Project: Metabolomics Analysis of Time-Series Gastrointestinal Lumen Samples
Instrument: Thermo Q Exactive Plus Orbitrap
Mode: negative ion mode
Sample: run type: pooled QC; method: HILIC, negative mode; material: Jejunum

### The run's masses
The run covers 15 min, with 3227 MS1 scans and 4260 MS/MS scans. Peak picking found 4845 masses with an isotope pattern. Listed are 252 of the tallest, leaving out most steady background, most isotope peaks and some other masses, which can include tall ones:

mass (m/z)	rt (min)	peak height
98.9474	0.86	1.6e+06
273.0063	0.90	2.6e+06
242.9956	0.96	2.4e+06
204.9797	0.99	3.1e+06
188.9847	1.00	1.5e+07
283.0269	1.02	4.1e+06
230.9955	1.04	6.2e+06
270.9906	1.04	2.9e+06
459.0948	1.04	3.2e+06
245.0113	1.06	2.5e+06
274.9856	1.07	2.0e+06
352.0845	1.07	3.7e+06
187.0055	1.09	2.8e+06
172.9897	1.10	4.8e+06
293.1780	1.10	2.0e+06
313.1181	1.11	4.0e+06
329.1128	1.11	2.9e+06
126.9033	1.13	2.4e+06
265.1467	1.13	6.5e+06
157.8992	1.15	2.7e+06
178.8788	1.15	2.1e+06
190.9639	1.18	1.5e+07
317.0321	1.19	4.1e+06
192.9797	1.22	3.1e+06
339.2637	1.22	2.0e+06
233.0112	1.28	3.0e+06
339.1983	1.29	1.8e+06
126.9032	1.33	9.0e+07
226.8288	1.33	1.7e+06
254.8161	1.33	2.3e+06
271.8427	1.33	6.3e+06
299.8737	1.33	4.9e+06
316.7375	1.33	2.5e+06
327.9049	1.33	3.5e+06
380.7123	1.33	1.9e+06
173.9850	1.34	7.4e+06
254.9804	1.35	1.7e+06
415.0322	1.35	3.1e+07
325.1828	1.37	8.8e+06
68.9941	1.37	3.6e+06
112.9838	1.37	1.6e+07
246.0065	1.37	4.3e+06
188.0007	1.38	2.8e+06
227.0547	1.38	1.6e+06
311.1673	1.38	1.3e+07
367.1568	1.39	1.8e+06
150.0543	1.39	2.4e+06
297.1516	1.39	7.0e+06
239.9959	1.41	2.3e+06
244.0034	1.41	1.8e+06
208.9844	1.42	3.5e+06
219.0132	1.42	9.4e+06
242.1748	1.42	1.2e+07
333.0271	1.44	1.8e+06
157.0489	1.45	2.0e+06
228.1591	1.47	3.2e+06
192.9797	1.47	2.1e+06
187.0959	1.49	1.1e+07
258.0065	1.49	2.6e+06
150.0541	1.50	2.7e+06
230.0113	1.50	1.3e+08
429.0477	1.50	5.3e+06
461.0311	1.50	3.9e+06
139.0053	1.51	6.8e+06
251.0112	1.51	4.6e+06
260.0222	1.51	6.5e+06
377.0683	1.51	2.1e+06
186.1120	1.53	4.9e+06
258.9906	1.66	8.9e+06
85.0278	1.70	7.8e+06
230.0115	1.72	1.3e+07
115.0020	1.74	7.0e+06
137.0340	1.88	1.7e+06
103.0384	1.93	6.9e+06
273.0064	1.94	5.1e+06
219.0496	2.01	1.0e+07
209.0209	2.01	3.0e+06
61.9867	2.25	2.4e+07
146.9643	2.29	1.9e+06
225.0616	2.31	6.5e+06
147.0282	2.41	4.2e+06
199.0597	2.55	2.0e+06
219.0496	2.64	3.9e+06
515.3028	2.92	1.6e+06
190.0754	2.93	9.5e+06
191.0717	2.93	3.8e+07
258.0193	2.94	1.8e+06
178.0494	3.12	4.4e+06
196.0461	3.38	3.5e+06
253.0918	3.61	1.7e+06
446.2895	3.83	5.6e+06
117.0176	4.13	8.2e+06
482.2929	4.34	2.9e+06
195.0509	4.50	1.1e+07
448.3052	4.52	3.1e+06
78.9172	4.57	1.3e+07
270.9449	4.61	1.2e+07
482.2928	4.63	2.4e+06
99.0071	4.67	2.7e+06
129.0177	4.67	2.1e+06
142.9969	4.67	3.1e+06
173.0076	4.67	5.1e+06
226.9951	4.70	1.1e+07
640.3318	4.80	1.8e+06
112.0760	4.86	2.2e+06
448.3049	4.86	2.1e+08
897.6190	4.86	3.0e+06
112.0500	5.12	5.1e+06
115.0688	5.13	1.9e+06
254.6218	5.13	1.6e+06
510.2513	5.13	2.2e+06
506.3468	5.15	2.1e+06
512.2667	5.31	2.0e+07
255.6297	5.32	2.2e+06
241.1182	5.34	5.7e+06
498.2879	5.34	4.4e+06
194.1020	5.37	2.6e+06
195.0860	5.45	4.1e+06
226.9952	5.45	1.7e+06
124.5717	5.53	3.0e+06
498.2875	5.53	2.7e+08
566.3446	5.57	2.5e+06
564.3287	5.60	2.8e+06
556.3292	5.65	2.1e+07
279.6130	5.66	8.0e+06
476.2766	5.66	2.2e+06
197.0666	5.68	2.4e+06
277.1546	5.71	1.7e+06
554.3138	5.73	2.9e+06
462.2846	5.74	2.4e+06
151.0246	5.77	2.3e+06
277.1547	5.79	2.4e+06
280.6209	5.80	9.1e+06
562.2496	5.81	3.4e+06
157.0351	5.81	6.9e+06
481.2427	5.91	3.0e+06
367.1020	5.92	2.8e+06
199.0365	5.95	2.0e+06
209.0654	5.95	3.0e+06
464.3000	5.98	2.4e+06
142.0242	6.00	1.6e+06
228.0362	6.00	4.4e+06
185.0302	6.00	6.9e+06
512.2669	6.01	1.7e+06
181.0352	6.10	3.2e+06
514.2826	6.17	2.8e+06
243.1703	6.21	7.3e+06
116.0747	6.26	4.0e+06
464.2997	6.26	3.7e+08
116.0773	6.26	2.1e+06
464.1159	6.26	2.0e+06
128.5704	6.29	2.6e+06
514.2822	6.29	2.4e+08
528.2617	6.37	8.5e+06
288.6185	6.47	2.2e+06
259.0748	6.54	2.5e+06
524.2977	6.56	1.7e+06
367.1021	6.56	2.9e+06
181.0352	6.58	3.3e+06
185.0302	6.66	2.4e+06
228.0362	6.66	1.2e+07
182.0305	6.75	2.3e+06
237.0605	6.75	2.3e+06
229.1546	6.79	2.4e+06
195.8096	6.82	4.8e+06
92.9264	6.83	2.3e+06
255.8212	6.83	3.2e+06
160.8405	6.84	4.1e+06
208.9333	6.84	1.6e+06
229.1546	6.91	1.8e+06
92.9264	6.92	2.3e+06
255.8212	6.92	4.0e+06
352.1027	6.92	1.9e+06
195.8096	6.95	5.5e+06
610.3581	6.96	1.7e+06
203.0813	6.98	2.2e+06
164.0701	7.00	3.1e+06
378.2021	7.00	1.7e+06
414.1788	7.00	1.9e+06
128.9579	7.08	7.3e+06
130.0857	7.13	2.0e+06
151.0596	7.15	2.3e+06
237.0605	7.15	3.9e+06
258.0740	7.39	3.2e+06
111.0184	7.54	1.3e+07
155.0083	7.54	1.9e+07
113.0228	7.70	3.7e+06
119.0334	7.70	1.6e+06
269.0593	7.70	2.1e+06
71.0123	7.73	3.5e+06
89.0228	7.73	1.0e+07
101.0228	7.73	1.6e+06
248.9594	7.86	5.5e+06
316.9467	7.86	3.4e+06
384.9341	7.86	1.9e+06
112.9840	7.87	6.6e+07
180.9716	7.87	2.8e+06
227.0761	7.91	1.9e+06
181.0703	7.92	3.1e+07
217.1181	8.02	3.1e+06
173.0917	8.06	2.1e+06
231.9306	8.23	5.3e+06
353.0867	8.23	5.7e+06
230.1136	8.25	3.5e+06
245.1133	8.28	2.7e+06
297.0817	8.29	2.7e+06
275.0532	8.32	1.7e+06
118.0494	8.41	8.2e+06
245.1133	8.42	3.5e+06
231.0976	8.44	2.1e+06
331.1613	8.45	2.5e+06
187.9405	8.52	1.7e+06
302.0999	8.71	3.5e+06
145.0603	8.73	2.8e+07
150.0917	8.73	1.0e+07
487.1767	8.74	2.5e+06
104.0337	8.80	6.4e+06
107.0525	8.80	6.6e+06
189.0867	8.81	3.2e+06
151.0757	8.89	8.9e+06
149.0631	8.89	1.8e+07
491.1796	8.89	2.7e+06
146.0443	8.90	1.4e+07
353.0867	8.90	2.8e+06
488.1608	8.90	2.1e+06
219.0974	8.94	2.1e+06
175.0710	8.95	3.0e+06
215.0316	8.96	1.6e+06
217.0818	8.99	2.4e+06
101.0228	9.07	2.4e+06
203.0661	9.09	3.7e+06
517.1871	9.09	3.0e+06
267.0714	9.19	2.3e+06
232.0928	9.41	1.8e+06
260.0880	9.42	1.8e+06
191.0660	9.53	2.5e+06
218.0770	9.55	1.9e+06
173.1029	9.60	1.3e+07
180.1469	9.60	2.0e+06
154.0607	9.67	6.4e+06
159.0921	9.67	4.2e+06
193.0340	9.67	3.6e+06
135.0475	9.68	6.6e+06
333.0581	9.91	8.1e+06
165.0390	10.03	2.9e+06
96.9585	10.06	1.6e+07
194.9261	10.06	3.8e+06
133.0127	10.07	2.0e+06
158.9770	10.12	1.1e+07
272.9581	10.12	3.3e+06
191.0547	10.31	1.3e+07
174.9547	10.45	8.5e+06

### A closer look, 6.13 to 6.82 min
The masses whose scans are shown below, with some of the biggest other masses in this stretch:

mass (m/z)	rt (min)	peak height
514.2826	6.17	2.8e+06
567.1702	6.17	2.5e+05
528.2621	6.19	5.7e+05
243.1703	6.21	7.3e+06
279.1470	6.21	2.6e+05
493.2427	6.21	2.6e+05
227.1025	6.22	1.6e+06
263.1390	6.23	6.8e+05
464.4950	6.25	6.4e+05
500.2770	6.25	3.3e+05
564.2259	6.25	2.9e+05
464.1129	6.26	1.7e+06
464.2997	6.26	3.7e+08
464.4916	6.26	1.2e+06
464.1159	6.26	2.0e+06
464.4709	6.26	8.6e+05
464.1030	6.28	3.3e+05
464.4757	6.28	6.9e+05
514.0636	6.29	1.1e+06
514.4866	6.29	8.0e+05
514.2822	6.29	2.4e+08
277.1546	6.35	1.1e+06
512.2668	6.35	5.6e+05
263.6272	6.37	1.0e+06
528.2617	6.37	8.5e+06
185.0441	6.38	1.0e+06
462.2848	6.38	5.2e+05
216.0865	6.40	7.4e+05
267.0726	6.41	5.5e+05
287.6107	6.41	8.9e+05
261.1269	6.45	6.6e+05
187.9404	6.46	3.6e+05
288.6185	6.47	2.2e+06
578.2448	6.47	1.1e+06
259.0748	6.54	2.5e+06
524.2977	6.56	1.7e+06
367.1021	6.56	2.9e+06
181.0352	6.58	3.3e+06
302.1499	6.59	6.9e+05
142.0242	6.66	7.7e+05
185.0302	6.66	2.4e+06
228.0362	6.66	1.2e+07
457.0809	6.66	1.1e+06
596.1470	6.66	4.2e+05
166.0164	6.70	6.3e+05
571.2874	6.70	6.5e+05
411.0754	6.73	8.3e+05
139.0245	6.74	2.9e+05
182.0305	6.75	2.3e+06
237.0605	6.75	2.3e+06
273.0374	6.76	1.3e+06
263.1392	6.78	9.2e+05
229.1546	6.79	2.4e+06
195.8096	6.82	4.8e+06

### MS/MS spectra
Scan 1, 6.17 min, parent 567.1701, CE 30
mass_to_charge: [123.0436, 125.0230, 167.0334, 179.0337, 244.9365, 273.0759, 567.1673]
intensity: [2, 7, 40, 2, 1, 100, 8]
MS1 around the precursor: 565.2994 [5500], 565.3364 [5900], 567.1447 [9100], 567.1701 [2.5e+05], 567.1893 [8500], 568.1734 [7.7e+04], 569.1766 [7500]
[M-H]- of C26H32O14; a weak lead is O=C(CCc1ccc(O)cc1)c1c(O)cc(O)cc1OC1OC(CO)C(O)C(O)C1OC1OCC(O)C(O)C1O or something close to it. Likely class: Flavonoids.
Assigned peaks:
567.1673 = C26H31O14- (precursor)
273.0759 = C15H13O5-
167.0334 = C8H7O4-
125.0230 = C6H5O3-

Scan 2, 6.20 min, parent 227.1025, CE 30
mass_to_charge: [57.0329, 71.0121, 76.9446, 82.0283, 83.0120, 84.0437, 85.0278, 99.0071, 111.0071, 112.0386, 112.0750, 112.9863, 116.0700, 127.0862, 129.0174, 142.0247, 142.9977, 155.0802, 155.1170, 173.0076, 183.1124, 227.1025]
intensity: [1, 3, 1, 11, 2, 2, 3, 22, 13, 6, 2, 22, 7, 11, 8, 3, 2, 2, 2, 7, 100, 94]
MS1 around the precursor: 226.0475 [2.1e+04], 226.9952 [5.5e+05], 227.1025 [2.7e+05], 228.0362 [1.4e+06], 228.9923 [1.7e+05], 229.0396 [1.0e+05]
[M-H]- of C10H16N2O4; a weak lead is Pyroglutamylvaline, CC(C)C(NC(=O)C1CCC(=O)N1)C(=O)O or something close to it. The spectrum may be mixed.
Assigned peaks:
227.1025 = C10H15N2O4- (precursor)
183.1124 = C9H15N2O2- loss of CO2
129.0174 = C5H5O4- loss of C5H10N2
127.0862 = C6H11N2O-
116.0700 = C5H10NO2-
112.9863 = C4HO4-
112.0386 = C5H6NO2-
111.0071 = C5H3O3-
99.0071 = C4H3O3-
82.0283 = C4H4NO-

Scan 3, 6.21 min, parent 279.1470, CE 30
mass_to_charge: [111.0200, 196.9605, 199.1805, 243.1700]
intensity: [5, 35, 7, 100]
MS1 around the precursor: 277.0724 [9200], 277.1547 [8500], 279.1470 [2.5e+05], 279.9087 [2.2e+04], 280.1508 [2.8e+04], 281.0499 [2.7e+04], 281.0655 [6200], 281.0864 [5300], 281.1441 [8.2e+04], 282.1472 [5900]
[M+Cl]- of C12H24N2O3; a weak lead is Leucylleucine, CC(C)CC(N)C(=O)NC(CC(C)C)C(=O)O or something close to it. This scan alone may not settle the call.
Assigned peaks:
243.1700 = C12H23N2O3- loss of HCl
199.1805 = C11H23N2O- loss of CHClO2

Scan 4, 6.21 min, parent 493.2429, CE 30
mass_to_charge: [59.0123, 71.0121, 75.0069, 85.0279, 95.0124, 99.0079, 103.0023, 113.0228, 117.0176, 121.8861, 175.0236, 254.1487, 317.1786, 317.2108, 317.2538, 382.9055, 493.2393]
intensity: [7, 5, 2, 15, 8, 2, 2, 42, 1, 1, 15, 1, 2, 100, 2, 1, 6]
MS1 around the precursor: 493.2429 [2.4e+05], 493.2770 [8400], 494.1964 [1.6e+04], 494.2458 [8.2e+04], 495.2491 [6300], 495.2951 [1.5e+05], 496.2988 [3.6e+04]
C26H37O9-; most likely C26H38O9 as [M-H]-. No structure assigned.
Assigned peaks:
493.2393 = C26H37O9- (precursor)
317.2108 = C20H29O3-
175.0236 = C6H7O6-
113.0228 = C5H5O3-
95.0124 = C5H3O2-
85.0279 = C4H5O2-
71.0121 = C3H3O2-
59.0123 = C2H3O2-

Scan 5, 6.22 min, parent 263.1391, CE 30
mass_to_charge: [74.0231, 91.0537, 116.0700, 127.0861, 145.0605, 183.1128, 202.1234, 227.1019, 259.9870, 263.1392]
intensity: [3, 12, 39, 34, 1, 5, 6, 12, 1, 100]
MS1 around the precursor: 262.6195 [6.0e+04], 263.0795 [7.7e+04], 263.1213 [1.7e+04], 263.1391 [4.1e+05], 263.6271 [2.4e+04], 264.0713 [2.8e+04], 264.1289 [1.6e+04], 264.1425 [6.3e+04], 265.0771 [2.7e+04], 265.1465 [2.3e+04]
[M-H]- of C14H20N2O3; probably Phenylalanylvaline, CC(C)C(NC(=O)C(N)Cc1ccccc1)C(=O)O or a near isomer. Likely class: Carboxylic acids and derivatives.
Assigned peaks:
263.1392 = C14H19N2O3- (precursor)
202.1234 = C13H16NO- loss of CH3NO2
183.1128 = C9H15N2O2- loss of C5H4O
127.0861 = C6H11N2O-
116.0700 = C5H10NO2-
91.0537 = C7H7-
74.0231 = C2H4NO2-

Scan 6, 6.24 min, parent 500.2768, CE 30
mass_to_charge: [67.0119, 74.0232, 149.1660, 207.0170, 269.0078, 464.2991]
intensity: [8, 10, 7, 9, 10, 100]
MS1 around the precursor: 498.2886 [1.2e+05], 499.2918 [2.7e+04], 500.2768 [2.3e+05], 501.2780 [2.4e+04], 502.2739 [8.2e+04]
[M+Cl]- of C26H43NO6; probably glycocholic acid, CC(CCC(=O)NCC(=O)O)C1CCC2C3C(O)CC4CC(O)CCC4(C)C3CC(O)C12C or a near isomer. Likely class: Steroids and steroid derivatives. Another ion of the same compound would help confirm this.
Assigned peaks:
464.2991 = C26H42NO6- loss of HCl
74.0232 = C2H4NO2-

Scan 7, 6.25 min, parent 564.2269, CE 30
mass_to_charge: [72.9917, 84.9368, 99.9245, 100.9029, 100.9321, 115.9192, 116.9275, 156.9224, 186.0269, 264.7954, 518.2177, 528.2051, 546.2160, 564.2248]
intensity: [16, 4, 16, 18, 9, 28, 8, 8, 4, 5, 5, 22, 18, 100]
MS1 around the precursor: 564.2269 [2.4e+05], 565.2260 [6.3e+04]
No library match. No confident formula. Losses from the precursor: H2O to 546.2160, 2 H2O to 528.2051, CH2O2 to 518.2177. Small ions: 72.9917 C2HO3-.

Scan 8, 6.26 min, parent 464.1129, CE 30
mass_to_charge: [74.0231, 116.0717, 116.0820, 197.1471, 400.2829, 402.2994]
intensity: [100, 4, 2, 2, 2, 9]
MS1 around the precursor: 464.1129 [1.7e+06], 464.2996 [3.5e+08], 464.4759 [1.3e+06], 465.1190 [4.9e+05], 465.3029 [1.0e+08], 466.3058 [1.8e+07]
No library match. Candidate ion formulas, none certain: C28H18NO6-, score 0.38. Small ions: 74.0231 C2H4NO2-. The spectrum may be mixed.

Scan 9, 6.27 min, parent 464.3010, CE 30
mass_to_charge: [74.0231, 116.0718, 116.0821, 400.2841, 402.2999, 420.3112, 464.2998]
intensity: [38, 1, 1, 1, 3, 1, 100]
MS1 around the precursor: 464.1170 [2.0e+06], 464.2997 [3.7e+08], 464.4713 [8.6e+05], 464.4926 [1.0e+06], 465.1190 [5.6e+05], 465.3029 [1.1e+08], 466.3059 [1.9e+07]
Comes out with scan 6, and the two masses fit one molecule, C26H43NO6, as [M+Cl]- there and [M-H]- here. That would make the ion C26H42NO6-.
Assigned peaks:
464.2998 = C26H42NO6- (precursor)
402.2999 = C25H40NO3- loss of CH2O3
74.0231 = C2H4NO2-
Ranked candidates for C26H43NO6 [M-H]-:
16% glycohyocholic acid, CC(CCC(=O)NCC(=O)O)C1CCC2C3C(O)C(O)C4CC(O)CCC4(C)C3CCC12C
15% glycocholic acid, CC(CCC(=O)NCC(=O)O)C1CCC2C3C(O)CC4CC(O)CCC4(C)C3CC(O)C12C
3% CC(CCC(=O)NCC(=O)O)C1CCC2C3(O)CCC4CC(O)CCC4(C)C3CC(O)C12C
66% not listed

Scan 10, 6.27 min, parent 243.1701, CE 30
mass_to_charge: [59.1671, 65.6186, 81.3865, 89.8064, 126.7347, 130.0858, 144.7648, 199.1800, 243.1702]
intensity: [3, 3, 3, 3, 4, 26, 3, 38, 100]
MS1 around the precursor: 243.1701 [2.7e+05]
Comes out with scan 3, and together they fit one molecule, C12H24N2O3, as [M+Cl]- there and [M-H]- here. The ion is then C12H23N2O3-.
Assigned peaks:
243.1702 = C12H23N2O3- (precursor)
199.1800 = C11H23N2O- loss of CO2
130.0858 = C6H12NO2-

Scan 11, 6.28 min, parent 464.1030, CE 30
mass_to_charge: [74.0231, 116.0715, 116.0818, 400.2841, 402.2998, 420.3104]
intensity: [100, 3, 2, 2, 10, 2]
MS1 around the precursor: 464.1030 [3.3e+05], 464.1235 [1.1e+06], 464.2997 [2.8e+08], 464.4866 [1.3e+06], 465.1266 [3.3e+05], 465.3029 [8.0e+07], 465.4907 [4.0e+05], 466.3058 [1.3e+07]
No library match. Candidate ion formulas, none certain: C17H22NO14-, score 0.08. Small ions: 74.0231 C2H4NO2-. The spectrum may be mixed.

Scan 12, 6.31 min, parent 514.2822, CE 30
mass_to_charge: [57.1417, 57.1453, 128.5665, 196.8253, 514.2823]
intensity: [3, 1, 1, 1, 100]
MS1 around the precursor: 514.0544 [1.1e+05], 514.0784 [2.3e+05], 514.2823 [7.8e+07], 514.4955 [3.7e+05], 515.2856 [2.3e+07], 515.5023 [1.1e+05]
Tentative composition C26H44NO7S-. This scan alone may not settle the call.

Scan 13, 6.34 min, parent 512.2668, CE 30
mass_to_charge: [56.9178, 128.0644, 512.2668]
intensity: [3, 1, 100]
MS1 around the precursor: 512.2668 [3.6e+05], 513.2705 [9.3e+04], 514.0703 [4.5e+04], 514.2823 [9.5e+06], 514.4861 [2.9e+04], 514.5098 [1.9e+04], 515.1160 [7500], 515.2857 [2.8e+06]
Tentative composition C26H42NO7S-. This scan alone may not settle the call.

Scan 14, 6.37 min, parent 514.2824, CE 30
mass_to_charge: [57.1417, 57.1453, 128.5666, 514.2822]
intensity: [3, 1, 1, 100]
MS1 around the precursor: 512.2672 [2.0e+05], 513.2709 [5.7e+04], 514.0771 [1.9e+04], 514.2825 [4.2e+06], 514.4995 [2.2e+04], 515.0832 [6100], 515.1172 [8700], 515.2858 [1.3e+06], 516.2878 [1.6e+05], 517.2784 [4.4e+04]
Tentative composition C26H44NO7S-. This scan alone may not settle the call.

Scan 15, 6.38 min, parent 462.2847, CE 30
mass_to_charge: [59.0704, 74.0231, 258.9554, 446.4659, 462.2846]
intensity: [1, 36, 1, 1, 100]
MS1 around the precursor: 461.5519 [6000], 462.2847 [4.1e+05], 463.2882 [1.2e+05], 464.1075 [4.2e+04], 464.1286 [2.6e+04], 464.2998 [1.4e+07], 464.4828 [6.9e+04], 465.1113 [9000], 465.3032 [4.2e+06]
Tentative composition C26H40NO6-.
Assigned peaks:
462.2846 = C26H40NO6- (precursor)
74.0231 = C2H4NO2-

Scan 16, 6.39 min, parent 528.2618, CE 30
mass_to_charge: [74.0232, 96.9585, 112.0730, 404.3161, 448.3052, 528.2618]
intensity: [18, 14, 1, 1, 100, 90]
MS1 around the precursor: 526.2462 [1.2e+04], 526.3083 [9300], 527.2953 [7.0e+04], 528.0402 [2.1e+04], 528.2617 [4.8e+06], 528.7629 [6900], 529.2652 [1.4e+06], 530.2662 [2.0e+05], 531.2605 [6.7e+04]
[M-H]- of C26H43NO8S; a weak lead is CC(CCC(=O)NCC(=O)O)C1CCC2C3C(O)CC4CC(OS(=O)(=O)O)CCC4(C)C3CCC12C or something close to it. Likely class: Steroids and steroid derivatives.
Assigned peaks:
528.2618 = C26H42NO8S- (precursor)
448.3052 = C26H42NO5- loss of SO3
96.9585 = HO4S-
74.0232 = C2H4NO2-
Ranked candidates for C26H43NO8S [M-H]-:
28% CC(CCC(=O)NCC(=O)O)C1CCC2C3C(O)CC4CC(OS(=O)(=O)O)CCC4(C)C3CCC12C
12% glycochenodeoxycholic acid 7-sulfate, CC(CCC(=O)NCC(=O)O)C1CCC2C3C(OS(=O)(=O)O)CC4CC(O)CCC4(C)C3CCC12C
5% glycodeoxycholic acid 3-sulfate, CC(CCC(=O)NCC(=O)O)C1CCC2C3CCC4CC(OS(=O)(=O)O)CCC4(C)C3CC(O)C12C
55% not listed

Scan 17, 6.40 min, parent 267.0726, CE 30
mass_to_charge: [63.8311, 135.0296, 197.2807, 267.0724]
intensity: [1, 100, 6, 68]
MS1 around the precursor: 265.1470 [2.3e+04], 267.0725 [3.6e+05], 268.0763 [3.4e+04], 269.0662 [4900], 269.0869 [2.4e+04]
C10H11N4O5-; most likely C10H12N4O5 as [M-H]-. No structure assigned. This scan alone may not settle the call.
Assigned peaks:
267.0724 = C10H11N4O5- (precursor)
135.0296 = C5H3N4O-
Ranked candidates for C10H12N4O5 [M-H]-:
28% Inosine, O=c1nc[nH]c2c1ncn2C1OC(CO)C(O)C1O
9% Allopurinol riboside, OCC1OC(n2ncc3c(O)ncnc32)C(O)C1O
3% O=c1c2[nH]cnc2ncn1C1OC(CO)C(O)C1O
60% not listed

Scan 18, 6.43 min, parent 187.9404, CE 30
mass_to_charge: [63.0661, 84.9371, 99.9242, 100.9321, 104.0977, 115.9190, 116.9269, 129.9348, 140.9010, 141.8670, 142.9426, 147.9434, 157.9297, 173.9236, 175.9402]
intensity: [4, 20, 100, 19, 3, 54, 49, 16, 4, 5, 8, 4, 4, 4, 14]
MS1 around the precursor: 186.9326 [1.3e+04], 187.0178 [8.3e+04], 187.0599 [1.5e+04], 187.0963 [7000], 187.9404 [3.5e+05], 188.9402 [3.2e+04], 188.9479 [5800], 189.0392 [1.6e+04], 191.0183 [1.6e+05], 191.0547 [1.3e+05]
Likely inorganic or metal-containing ion.

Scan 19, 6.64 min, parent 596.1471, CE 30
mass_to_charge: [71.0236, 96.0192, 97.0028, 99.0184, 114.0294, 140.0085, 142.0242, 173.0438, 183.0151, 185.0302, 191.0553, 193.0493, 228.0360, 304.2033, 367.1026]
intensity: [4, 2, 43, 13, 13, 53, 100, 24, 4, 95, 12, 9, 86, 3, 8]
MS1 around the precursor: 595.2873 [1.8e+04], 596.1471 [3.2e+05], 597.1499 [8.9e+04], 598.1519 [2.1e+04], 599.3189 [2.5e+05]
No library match. Candidate ion formulas, none certain: C21H31N3O15P-, score 0.08.

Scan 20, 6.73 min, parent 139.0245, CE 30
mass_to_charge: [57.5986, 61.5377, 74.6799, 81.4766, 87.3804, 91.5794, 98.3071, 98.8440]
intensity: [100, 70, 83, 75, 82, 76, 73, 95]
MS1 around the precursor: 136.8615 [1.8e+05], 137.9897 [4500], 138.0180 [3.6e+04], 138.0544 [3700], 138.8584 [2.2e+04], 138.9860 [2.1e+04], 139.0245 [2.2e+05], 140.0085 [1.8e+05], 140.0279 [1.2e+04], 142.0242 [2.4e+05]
Tentative composition C4H3N4O2-. Another ion of the same compound would help confirm this. Much of the strong signal is not assigned to this ion.

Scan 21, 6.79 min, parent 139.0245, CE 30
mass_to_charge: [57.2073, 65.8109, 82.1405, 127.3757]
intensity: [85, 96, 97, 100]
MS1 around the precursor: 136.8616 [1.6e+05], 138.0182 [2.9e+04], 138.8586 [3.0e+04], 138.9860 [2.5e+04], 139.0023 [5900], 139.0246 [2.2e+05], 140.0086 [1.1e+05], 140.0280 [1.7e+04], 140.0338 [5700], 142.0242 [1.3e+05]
Tentative composition C4H3N4O2-. Another ion of the same compound would help confirm this.

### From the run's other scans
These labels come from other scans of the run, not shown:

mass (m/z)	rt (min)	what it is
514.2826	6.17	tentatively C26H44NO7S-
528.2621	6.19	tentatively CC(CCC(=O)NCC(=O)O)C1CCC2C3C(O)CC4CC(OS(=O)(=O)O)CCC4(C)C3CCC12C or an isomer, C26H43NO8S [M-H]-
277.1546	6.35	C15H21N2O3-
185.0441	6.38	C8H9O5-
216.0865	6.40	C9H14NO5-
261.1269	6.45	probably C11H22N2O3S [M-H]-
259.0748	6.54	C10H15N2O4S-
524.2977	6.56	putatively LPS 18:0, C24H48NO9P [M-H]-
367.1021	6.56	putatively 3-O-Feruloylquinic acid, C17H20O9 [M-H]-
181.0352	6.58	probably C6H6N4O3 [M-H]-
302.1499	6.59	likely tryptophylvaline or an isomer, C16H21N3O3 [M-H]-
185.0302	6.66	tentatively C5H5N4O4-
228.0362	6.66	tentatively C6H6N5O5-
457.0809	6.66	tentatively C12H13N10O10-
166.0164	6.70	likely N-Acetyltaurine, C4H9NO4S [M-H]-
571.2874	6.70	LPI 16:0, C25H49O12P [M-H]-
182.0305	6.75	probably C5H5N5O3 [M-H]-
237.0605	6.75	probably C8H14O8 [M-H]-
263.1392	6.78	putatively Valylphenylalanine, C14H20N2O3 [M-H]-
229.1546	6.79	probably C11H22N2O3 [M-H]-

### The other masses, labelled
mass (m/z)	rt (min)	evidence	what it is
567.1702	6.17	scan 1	tentatively O=C(CCc1ccc(O)cc1)c1c(O)cc(O)cc1OC1OC(CO)C(O)C(O)C1OC1OCC(O)C(O)C1O or an isomer, C26H32O14 [M-H]-
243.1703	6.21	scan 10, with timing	probably [M-H]- of the molecule that gives 279.1470 (tentatively Leucylleucine or an isomer)
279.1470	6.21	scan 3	tentatively Leucylleucine or an isomer, C12H24N2O3 [M+Cl]-
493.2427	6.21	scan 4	probably C26H38O9 [M-H]-
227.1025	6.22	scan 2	tentatively Pyroglutamylvaline or an isomer, C10H16N2O4 [M-H]- (the spectrum may be mixed)
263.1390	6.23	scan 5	likely Phenylalanylvaline or an isomer, C14H20N2O3 [M-H]-
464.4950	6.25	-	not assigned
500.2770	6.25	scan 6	likely glycocholic acid or an isomer, C26H43NO6 [M+Cl]-
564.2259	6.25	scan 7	not assigned
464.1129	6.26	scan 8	not assigned
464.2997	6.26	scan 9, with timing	probably [M-H]- of the molecule that gives 500.2770 (likely glycocholic acid or an isomer)
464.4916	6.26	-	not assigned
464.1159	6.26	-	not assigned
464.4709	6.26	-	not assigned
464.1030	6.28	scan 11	not assigned
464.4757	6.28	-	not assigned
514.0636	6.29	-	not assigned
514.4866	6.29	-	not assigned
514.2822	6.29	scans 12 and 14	tentatively C26H44NO7S-
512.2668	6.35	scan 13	tentatively C26H42NO7S-
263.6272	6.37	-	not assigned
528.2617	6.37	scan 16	tentatively CC(CCC(=O)NCC(=O)O)C1CCC2C3C(O)CC4CC(OS(=O)(=O)O)CCC4(C)C3CCC12C or an isomer, C26H43NO8S [M-H]-
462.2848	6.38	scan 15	tentatively C26H40NO6-
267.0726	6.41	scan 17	probably C10H12N4O5 [M-H]-
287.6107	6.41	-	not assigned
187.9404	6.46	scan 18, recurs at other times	probably an inorganic or metal-containing ion (perhaps background, or a peak's tail)
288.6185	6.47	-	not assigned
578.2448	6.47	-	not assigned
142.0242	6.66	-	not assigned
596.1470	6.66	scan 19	not assigned
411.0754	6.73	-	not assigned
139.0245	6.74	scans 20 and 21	tentatively C4H3N4O2- (the spectrum may be mixed)
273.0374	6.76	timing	probably [M+Cl]- of the molecule that gives 237.0605 (C8H14O8)
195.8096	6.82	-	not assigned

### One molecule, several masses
- At 6.21 min, 2 masses probably come from one molecule, tentatively Leucylleucine or an isomer (C12H24N2O3): 279.1470 [M+Cl]- and 243.1703 [M-H]-.
- At 6.25 min, 2 masses probably come from one molecule, likely glycocholic acid or an isomer (C26H43NO6): 500.2770 [M+Cl]- and 464.2997 [M-H]-.
- At 6.75 min, 2 masses probably come from one molecule, C8H14O8: 237.0605 [M-H]- and 273.0374 [M+Cl]-.